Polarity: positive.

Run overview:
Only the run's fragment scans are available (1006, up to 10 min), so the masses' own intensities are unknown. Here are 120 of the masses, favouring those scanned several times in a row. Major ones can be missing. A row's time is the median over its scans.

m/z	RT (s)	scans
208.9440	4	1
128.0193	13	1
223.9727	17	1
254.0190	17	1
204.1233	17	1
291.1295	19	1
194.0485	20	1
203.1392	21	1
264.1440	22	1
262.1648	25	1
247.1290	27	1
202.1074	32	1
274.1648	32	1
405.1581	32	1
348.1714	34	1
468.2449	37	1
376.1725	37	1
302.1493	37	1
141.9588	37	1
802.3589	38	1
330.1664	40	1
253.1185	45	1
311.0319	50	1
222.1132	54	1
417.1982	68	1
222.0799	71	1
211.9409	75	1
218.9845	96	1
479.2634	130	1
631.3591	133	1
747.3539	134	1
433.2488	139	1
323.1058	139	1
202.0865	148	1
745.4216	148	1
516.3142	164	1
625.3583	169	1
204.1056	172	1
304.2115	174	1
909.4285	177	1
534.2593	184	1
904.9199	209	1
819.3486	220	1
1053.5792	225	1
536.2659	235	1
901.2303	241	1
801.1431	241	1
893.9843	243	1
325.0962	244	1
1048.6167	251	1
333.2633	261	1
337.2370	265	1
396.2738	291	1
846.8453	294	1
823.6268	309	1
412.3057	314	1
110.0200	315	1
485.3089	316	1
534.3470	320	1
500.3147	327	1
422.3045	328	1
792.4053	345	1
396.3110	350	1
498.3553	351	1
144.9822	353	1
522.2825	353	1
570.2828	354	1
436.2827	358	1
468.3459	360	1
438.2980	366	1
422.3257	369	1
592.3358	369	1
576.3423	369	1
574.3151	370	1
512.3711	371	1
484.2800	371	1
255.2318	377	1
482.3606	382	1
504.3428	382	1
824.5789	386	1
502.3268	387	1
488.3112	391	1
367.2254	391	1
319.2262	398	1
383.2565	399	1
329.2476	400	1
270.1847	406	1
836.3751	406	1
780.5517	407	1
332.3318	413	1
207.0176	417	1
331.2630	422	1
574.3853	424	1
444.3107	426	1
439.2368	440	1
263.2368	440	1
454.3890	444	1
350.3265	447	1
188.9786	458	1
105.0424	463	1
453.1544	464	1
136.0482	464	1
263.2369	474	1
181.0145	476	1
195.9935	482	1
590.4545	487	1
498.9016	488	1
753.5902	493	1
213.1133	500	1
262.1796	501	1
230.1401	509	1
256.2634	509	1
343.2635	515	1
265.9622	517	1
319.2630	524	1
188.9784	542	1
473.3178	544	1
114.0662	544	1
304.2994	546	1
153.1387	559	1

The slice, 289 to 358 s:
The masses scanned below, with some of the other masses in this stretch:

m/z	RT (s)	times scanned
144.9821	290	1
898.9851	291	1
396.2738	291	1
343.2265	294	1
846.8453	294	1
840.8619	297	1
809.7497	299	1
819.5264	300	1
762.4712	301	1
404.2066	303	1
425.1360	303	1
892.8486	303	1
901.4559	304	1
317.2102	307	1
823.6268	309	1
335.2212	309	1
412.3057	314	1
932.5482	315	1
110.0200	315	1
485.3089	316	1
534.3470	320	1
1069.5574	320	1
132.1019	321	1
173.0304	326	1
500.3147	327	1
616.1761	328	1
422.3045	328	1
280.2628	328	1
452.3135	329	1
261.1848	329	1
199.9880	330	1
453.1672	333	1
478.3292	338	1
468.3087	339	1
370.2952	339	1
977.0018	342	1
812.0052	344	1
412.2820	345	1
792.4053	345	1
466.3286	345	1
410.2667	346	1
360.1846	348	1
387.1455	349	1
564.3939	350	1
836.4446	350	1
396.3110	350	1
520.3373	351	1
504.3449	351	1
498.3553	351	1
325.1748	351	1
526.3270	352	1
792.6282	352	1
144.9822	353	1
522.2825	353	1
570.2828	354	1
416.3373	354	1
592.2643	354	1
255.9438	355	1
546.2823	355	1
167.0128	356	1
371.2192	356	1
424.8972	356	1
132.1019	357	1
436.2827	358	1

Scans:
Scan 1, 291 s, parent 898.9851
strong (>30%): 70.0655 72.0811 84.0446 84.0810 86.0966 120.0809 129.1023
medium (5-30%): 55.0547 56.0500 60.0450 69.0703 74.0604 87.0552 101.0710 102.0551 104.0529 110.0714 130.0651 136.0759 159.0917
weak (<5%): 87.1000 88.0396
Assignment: Fragments with one fitting formula: 159.0917 C10H11N2+, 136.0759 C8H10NO+, 130.0651 C9H8N+, 129.1023 C6H13N2O+, 120.0809 C8H10N+, 110.0714 C5H8N3+, 102.0551 C4H8NO2+, 101.0710 C4H9N2O+, 87.0552 C3H7N2O+, 86.0966 C5H12N+, 84.0810 C5H10N+, 84.0446 C4H6NO+, 74.0604 C3H8NO+, 72.0811 C4H10N+, 70.0655 C4H8N+, 69.0703 C5H9+, 60.0450 C2H6NO+, 56.0500 C3H6N+, 55.0547 C4H7+.

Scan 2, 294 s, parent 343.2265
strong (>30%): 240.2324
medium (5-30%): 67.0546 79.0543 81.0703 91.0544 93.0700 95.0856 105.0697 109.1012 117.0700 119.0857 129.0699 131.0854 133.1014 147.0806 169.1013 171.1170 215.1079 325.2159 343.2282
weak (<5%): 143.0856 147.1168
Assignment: Composition C22H31O3+; not identified further. Much of the strong signal is not assigned to this ion.

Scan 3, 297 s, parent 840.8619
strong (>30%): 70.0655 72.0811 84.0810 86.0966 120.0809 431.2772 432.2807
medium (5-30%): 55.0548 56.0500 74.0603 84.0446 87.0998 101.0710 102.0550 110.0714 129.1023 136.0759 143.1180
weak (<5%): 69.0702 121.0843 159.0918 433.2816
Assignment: Fragments with one fitting formula: 143.1180 C7H15N2O+, 136.0759 C8H10NO+, 129.1023 C6H13N2O+, 120.0809 C8H10N+, 110.0714 C5H8N3+, 102.0550 C4H8NO2+, 101.0710 C4H9N2O+, 86.0966 C5H12N+, 84.0810 C5H10N+, 84.0446 C4H6NO+, 74.0603 C3H8NO+, 72.0811 C4H10N+, 70.0655 C4H8N+, 56.0500 C3H6N+, 55.0548 C4H7+.

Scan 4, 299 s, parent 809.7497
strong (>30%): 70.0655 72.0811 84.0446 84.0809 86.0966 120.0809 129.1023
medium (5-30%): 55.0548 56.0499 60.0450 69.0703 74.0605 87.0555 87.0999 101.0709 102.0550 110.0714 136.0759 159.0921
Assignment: Fragments with one fitting formula: 159.0921 C10H11N2+, 136.0759 C8H10NO+, 129.1023 C6H13N2O+, 120.0809 C8H10N+, 110.0714 C5H8N3+, 102.0550 C4H8NO2+, 101.0709 C4H9N2O+, 87.0555 C3H7N2O+, 86.0966 C5H12N+, 84.0809 C5H10N+, 84.0446 C4H6NO+, 74.0605 C3H8NO+, 72.0811 C4H10N+, 70.0655 C4H8N+, 69.0703 C5H9+, 60.0450 C2H6NO+, 56.0499 C3H6N+, 55.0548 C4H7+.

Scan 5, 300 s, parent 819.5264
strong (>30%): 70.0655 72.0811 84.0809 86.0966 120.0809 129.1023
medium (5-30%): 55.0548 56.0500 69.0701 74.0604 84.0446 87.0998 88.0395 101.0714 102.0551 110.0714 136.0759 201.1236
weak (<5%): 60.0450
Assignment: Fragments with one fitting formula: 136.0759 C8H10NO+, 129.1023 C6H13N2O+, 120.0809 C8H10N+, 110.0714 C5H8N3+, 102.0551 C4H8NO2+, 101.0714 C4H9N2O+, 88.0395 C3H6NO2+, 86.0966 C5H12N+, 84.0809 C5H10N+, 84.0446 C4H6NO+, 74.0604 C3H8NO+, 72.0811 C4H10N+, 70.0655 C4H8N+, 69.0701 C5H9+, 56.0500 C3H6N+, 55.0548 C4H7+.

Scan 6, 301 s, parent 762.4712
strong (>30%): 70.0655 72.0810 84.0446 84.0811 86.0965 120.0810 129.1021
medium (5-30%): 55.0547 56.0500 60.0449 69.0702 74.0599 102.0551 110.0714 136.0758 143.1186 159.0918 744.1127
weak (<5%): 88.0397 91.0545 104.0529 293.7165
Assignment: Fragments with one fitting formula: 159.0918 C10H11N2+, 143.1186 C7H15N2O+, 136.0758 C8H10NO+, 120.0810 C8H10N+, 110.0714 C5H8N3+, 102.0551 C4H8NO2+, 86.0965 C5H12N+, 84.0811 C5H10N+, 84.0446 C4H6NO+, 74.0599 C3H8NO+, 72.0810 C4H10N+, 70.0655 C4H8N+, 69.0702 C5H9+, 60.0449 C2H6NO+, 56.0500 C3H6N+, 55.0547 C4H7+.

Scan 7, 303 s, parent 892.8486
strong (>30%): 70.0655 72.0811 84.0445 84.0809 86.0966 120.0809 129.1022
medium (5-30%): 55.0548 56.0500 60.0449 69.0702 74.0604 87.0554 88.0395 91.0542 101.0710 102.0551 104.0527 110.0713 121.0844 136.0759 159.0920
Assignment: Fragments with one fitting formula: 159.0920 C10H11N2+, 136.0759 C8H10NO+, 120.0809 C8H10N+, 110.0713 C5H8N3+, 102.0551 C4H8NO2+, 101.0710 C4H9N2O+, 91.0542 C7H7+, 88.0395 C3H6NO2+, 87.0554 C3H7N2O+, 86.0966 C5H12N+, 84.0809 C5H10N+, 84.0445 C4H6NO+, 74.0604 C3H8NO+, 72.0811 C4H10N+, 70.0655 C4H8N+, 69.0702 C5H9+, 60.0449 C2H6NO+, 56.0500 C3H6N+, 55.0548 C4H7+.

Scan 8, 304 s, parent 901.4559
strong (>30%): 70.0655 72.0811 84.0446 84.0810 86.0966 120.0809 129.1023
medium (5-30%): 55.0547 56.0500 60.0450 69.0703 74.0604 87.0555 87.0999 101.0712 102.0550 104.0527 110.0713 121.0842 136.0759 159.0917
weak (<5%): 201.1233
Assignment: Fragments with one fitting formula: 159.0917 C10H11N2+, 136.0759 C8H10NO+, 129.1023 C6H13N2O+, 120.0809 C8H10N+, 110.0713 C5H8N3+, 102.0550 C4H8NO2+, 101.0712 C4H9N2O+, 87.0555 C3H7N2O+, 86.0966 C5H12N+, 84.0810 C5H10N+, 84.0446 C4H6NO+, 74.0604 C3H8NO+, 72.0811 C4H10N+, 70.0655 C4H8N+, 69.0703 C5H9+, 60.0450 C2H6NO+, 56.0500 C3H6N+, 55.0547 C4H7+.

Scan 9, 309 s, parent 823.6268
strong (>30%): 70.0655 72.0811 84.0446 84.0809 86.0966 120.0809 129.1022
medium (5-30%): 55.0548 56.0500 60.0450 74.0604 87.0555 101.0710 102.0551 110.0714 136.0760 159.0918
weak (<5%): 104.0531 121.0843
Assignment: Fragments with one fitting formula: 159.0918 C10H11N2+, 136.0760 C8H10NO+, 120.0809 C8H10N+, 110.0714 C5H8N3+, 102.0551 C4H8NO2+, 101.0710 C4H9N2O+, 87.0555 C3H7N2O+, 86.0966 C5H12N+, 84.0809 C5H10N+, 84.0446 C4H6NO+, 74.0604 C3H8NO+, 72.0811 C4H10N+, 70.0655 C4H8N+, 60.0450 C2H6NO+, 56.0500 C3H6N+, 55.0548 C4H7+.

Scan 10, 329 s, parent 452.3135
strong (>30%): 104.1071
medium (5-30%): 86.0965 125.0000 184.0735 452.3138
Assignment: C22H47NO6P+; most likely C22H46NO6P as [M+H]+. No structure assigned. Likely class: Glycerophospholipids.
Annotated peaks: 452.3138 C22H47NO6P+ precursor | 184.0735 C5H15NO4P+ | 125.0000 C2H6O4P+ | 104.1071 C5H14NO+ | 86.0965 C5H12N+

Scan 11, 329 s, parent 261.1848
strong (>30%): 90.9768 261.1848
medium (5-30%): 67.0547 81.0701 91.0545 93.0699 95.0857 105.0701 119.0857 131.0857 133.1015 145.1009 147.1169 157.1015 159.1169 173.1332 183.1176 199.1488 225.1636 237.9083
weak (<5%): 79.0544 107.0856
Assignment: Composition C17H25O2+; not identified further. This scan alone may not settle the call.
Annotated peaks: 261.1848 C17H25O2+ precursor | 225.1636 C17H21+ loss of 2 H2O | 199.1488 C15H19+ loss of C2H6O2 | 183.1176 C14H15+ | 173.1332 C13H17+ loss of C4H8O2 | 159.1169 C12H15+ | 157.1015 C12H13+ | 147.1169 C11H15+ | 145.1009 C11H13+ | 133.1015 C10H13+ | 131.0857 C10H11+ | 119.0857 C9H11+ | 107.0856 C8H11+ | 105.0701 C8H9+ | 95.0857 C7H11+ | 93.0699 C7H9+ | 91.0545 C7H7+ | 81.0701 C6H9+ | 79.0544 C6H7+ | 67.0547 C5H7+

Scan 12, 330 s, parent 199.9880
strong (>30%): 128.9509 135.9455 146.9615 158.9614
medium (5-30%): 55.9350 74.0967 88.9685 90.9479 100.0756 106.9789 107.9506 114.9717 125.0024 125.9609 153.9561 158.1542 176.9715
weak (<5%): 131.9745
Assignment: Reads as inorganic or metal-containing ion.

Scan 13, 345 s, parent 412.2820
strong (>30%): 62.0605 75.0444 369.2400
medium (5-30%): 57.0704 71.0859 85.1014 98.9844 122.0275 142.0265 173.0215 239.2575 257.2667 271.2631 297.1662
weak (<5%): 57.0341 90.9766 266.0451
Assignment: Likely the lipid LPE O-14:0 (C19H42NO6P, [M+H]+).
Annotated peaks: 369.2400 C17H38O6P+ loss of C2H5N | 271.2631 C17H35O2+ | 173.0215 C3H10O6P+ | 142.0265 C2H9NO4P+ | 98.9844 H4O4P+ | 85.1014 C6H13+ | 75.0444 C3H7O2+ | 71.0859 C5H11+ | 62.0605 C2H8NO+ | 57.0704 C4H9+ | 57.0341 C3H5O+

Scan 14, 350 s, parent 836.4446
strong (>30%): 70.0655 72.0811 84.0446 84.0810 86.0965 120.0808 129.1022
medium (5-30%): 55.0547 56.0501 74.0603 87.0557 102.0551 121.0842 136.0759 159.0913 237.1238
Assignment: Fragments with one fitting formula: 159.0913 C10H11N2+, 136.0759 C8H10NO+, 120.0808 C8H10N+, 102.0551 C4H8NO2+, 87.0557 C3H7N2O+, 86.0965 C5H12N+, 84.0810 C5H10N+, 84.0446 C4H6NO+, 74.0603 C3H8NO+, 72.0811 C4H10N+, 70.0655 C4H8N+, 56.0501 C3H6N+, 55.0547 C4H7+.

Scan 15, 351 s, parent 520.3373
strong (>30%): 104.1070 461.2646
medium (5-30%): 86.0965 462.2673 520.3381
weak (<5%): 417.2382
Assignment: C24H52NNaO7P+; most likely C24H52NO7P as [M+Na]+. No structure assigned. Likely class: Glycerophospholipids.
Annotated peaks: 520.3381 C24H52NNaO7P+ precursor | 461.2646 C21H43NaO7P+ loss of C3H9N | 417.2382 C19H39NaO6P+ | 104.1070 C5H14NO+ | 86.0965 C5H12N+
Candidates for C24H52NO7P [M+Na]+, with the chance of each: 17% 1-O-(1-hydroxyhexadecyl)-glycero-3-phosphocholine, CCCCCCCCCCCCCCCC(O)OCC(O)COP(=O)([O-])OCC[N+](C)(C)C | 5% CCCCCCCCCCCCCCCCOOCC(O)COP(=O)([O-])OCC[N+](C)(C)C | 78% none of these

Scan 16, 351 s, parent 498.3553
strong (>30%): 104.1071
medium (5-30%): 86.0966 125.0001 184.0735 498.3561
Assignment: Comes out with scan 15, and together they fit one molecule, C24H52NO7P, as [M+Na]+ there and [M+H]+ here. So this ion is probably C24H53NO7P+.
Annotated peaks: 498.3561 C24H53NO7P+ precursor | 184.0735 C5H15NO4P+ | 125.0001 C2H6O4P+ | 104.1071 C5H14NO+ | 86.0966 C5H12N+

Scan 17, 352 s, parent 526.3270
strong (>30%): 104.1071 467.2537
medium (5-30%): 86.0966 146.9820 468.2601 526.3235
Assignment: Likely the lipid LPC O-18:3 (C26H50NO6P, [M+Na]+). This ion alone may not settle the call.
Annotated peaks: 526.3235 C26H50NNaO6P+ precursor | 467.2537 C23H41NaO6P+ loss of C3H9N | 146.9820 C2H5NaO4P+ | 104.1071 C5H14NO+ | 86.0966 C5H12N+

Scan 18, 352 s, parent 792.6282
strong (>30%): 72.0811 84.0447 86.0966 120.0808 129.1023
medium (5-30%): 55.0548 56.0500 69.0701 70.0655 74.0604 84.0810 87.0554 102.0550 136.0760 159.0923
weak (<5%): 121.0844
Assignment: Fragments with one fitting formula: 159.0923 C10H11N2+, 136.0760 C8H10NO+, 129.1023 C6H13N2O+, 120.0808 C8H10N+, 102.0550 C4H8NO2+, 87.0554 C3H7N2O+, 86.0966 C5H12N+, 84.0810 C5H10N+, 84.0447 C4H6NO+, 74.0604 C3H8NO+, 72.0811 C4H10N+, 70.0655 C4H8N+, 69.0701 C5H9+, 56.0500 C3H6N+, 55.0548 C4H7+.

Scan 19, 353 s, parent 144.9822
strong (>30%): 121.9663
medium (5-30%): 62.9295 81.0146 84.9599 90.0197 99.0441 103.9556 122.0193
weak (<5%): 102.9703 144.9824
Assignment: Reads as inorganic or metal-containing ion.

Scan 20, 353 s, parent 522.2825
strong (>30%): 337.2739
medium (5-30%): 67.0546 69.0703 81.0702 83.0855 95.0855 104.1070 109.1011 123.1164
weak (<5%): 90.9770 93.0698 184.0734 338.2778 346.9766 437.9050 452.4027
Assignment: Likely the lipid LPS 18:2 (C24H44NO9P, [M+H]+).
Annotated peaks: 337.2739 C21H37O3+ | 184.0734 C5H15NO4P+ | 123.1164 C9H15+ | 109.1011 C8H13+ | 104.1070 C5H14NO+ | 95.0855 C7H11+ | 93.0698 C7H9+ | 83.0855 C6H11+ | 81.0702 C6H9+ | 69.0703 C5H9+ | 67.0546 C5H7+

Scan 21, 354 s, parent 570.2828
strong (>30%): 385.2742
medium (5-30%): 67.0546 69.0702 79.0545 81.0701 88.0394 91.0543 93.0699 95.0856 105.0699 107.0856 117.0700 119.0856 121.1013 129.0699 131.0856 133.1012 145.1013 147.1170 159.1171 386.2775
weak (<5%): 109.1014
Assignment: Tentative: LPS 22:6 (C28H44NO9P, [M+H]+). (lysophosphatidylserine).
Annotated peaks: 385.2742 C25H37O3+ | 159.1171 C12H15+ | 147.1170 C11H15+ | 145.1013 C11H13+ | 133.1012 C10H13+ | 131.0856 C10H11+ | 129.0699 C10H9+ | 121.1013 C9H13+ | 119.0856 C9H11+ | 117.0700 C9H9+ | 109.1014 C8H13+ | 107.0856 C8H11+ | 105.0699 C8H9+ | 95.0856 C7H11+ | 93.0699 C7H9+ | 91.0543 C7H7+

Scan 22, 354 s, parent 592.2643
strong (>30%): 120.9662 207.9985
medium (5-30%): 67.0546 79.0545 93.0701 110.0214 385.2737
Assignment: Elutes with scan 21, and the two masses fit one molecule, C28H44NO9P, as [M+H]+ there and [M+Na]+ here. Tentatively the lipid LPS 22:6 (C28H44NO9P, [M+Na]+).
Annotated peaks: 385.2737 C25H37O3+ | 207.9985 C3H8NNaO6P+ | 110.0214 C3H5NNaO2+ | 93.0701 C7H9+ | 79.0545 C6H7+ | 67.0546 C5H7+

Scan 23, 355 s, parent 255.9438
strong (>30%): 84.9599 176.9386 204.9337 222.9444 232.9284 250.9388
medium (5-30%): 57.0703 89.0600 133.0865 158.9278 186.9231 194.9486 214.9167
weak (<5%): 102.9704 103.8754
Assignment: Reads as inorganic or metal-containing ion.

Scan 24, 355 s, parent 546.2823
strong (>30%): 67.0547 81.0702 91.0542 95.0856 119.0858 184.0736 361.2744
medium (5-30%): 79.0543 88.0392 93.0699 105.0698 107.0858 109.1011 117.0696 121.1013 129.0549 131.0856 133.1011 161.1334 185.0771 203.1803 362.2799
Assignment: Tentatively the lipid LPS 20:4 (C26H44NO9P, [M+H]+).
Annotated peaks: 361.2744 C23H37O3+ | 203.1803 C15H23+ | 184.0736 C5H15NO4P+ | 161.1334 C12H17+ | 133.1011 C10H13+ | 131.0856 C10H11+ | 129.0549 C6H9O3+ | 121.1013 C9H13+ | 119.0858 C9H11+ | 117.0696 C9H9+ | 109.1011 C8H13+ | 107.0858 C8H11+ | 105.0698 C8H9+ | 95.0856 C7H11+ | 93.0699 C7H9+ | 91.0542 C7H7+ | 88.0392 C3H6NO2+ | 81.0702 C6H9+ | 79.0543 C6H7+ | 67.0547 C5H7+

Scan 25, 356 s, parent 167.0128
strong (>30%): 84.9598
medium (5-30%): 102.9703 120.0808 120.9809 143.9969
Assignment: Reads as inorganic or metal-containing ion.

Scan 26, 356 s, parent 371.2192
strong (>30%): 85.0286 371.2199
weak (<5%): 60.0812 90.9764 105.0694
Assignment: [M+Na]+ of C21H32O4; best candidate, uncertain: Alfadolone, CC12CC(=O)C3C(CCC4CC(O)CCC43C)C1CCC2C(=O)CO.
Annotated peaks: 371.2199 C21H32NaO4+ precursor | 105.0694 C8H9+ | 85.0286 C4H5O2+
Candidates for C21H32O4 [M+Na]+, with the chance of each: 51% Alfadolone, CC12CC(=O)C3C(CCC4CC(O)CCC43C)C1CCC2C(=O)CO | 16% CC(=O)C1(O)CCC2C3CCC4CC(O)CCC4(C)C3C(=O)CC21C | 6% CC(=O)C1(O)CCC2C3CC(O)C4CC(=O)CCC4(C)C3CCC21C | 27% none of these

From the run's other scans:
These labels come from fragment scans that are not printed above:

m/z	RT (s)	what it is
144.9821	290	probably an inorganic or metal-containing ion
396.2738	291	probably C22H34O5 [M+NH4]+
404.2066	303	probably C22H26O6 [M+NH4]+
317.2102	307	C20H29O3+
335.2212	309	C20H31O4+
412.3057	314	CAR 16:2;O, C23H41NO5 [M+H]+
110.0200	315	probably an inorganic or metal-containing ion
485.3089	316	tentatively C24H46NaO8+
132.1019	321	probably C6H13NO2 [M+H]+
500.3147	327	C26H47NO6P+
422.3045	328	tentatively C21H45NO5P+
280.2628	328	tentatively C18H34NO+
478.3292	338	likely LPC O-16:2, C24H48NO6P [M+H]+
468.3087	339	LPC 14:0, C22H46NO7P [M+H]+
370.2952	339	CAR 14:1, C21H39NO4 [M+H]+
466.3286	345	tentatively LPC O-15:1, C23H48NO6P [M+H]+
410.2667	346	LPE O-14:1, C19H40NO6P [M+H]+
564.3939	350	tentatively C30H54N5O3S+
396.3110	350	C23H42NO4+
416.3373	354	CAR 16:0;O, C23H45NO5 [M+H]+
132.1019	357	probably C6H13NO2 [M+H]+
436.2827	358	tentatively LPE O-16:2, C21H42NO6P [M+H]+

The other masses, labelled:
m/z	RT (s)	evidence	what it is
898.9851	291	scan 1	unknown
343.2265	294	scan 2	probably C22H31O3+ (the spectrum may be mixed)
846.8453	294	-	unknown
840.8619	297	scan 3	unknown
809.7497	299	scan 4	unknown
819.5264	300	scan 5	unknown
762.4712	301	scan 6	unknown
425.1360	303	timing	probably [M+K]+ of the molecule that gives 404.2066 (C22H26O6)
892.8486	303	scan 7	unknown
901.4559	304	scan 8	unknown
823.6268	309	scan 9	unknown
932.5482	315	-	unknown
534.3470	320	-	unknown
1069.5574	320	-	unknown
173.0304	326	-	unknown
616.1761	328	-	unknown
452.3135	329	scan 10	probably C22H46NO6P [M+H]+
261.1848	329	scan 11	probably C17H25O2+
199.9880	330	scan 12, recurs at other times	probably an inorganic or metal-containing ion (perhaps background, or a peak's tail)
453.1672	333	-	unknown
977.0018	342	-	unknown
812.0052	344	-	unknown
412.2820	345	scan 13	likely LPE O-14:0, C19H42NO6P [M+H]+
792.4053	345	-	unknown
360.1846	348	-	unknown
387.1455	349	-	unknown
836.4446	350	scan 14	unknown
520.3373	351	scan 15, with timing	probably [M+Na]+ of the molecule that gives 498.3553 (C24H52NO7P)
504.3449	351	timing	probably [M+H]+ of the molecule that gives 526.3270 (likely LPC O-18:3)
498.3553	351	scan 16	probably C24H52NO7P [M+H]+
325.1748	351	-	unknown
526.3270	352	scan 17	likely LPC O-18:3, C26H50NO6P [M+Na]+
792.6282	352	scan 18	unknown
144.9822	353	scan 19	probably an inorganic or metal-containing ion
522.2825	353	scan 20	likely LPS 18:2, C24H44NO9P [M+H]+
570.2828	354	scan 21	tentatively LPS 22:6 or an isomer, C28H44NO9P [M+H]+
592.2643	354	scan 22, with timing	probably [M+Na]+ of the molecule that gives 570.2828 (tentatively LPS 22:6 or an isomer)
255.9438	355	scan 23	probably an inorganic or metal-containing ion
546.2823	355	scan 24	tentatively LPS 20:4, C26H44NO9P [M+H]+
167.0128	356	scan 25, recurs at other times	probably an inorganic or metal-containing ion (perhaps background, or a peak's tail)
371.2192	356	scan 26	tentatively Alfadolone, C21H32O4 [M+Na]+
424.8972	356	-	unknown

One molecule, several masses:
- At 303 s, 2 masses probably come from one molecule, C22H26O6: 404.2066 [M+NH4]+ and 425.1360 [M+K]+.
- At 351 s, 2 masses probably come from one molecule, C24H52NO7P: 498.3553 [M+H]+ and 520.3373 [M+Na]+.
- At 352 s, 2 masses probably come from one molecule, likely LPC O-18:3 (C26H50NO6P): 526.3270 [M+Na]+ and 504.3449 [M+H]+.
- At 354 s, 2 masses probably come from one molecule, tentatively LPS 22:6 or an isomer (C28H44NO9P): 570.2828 [M+H]+ and 592.2643 [M+Na]+.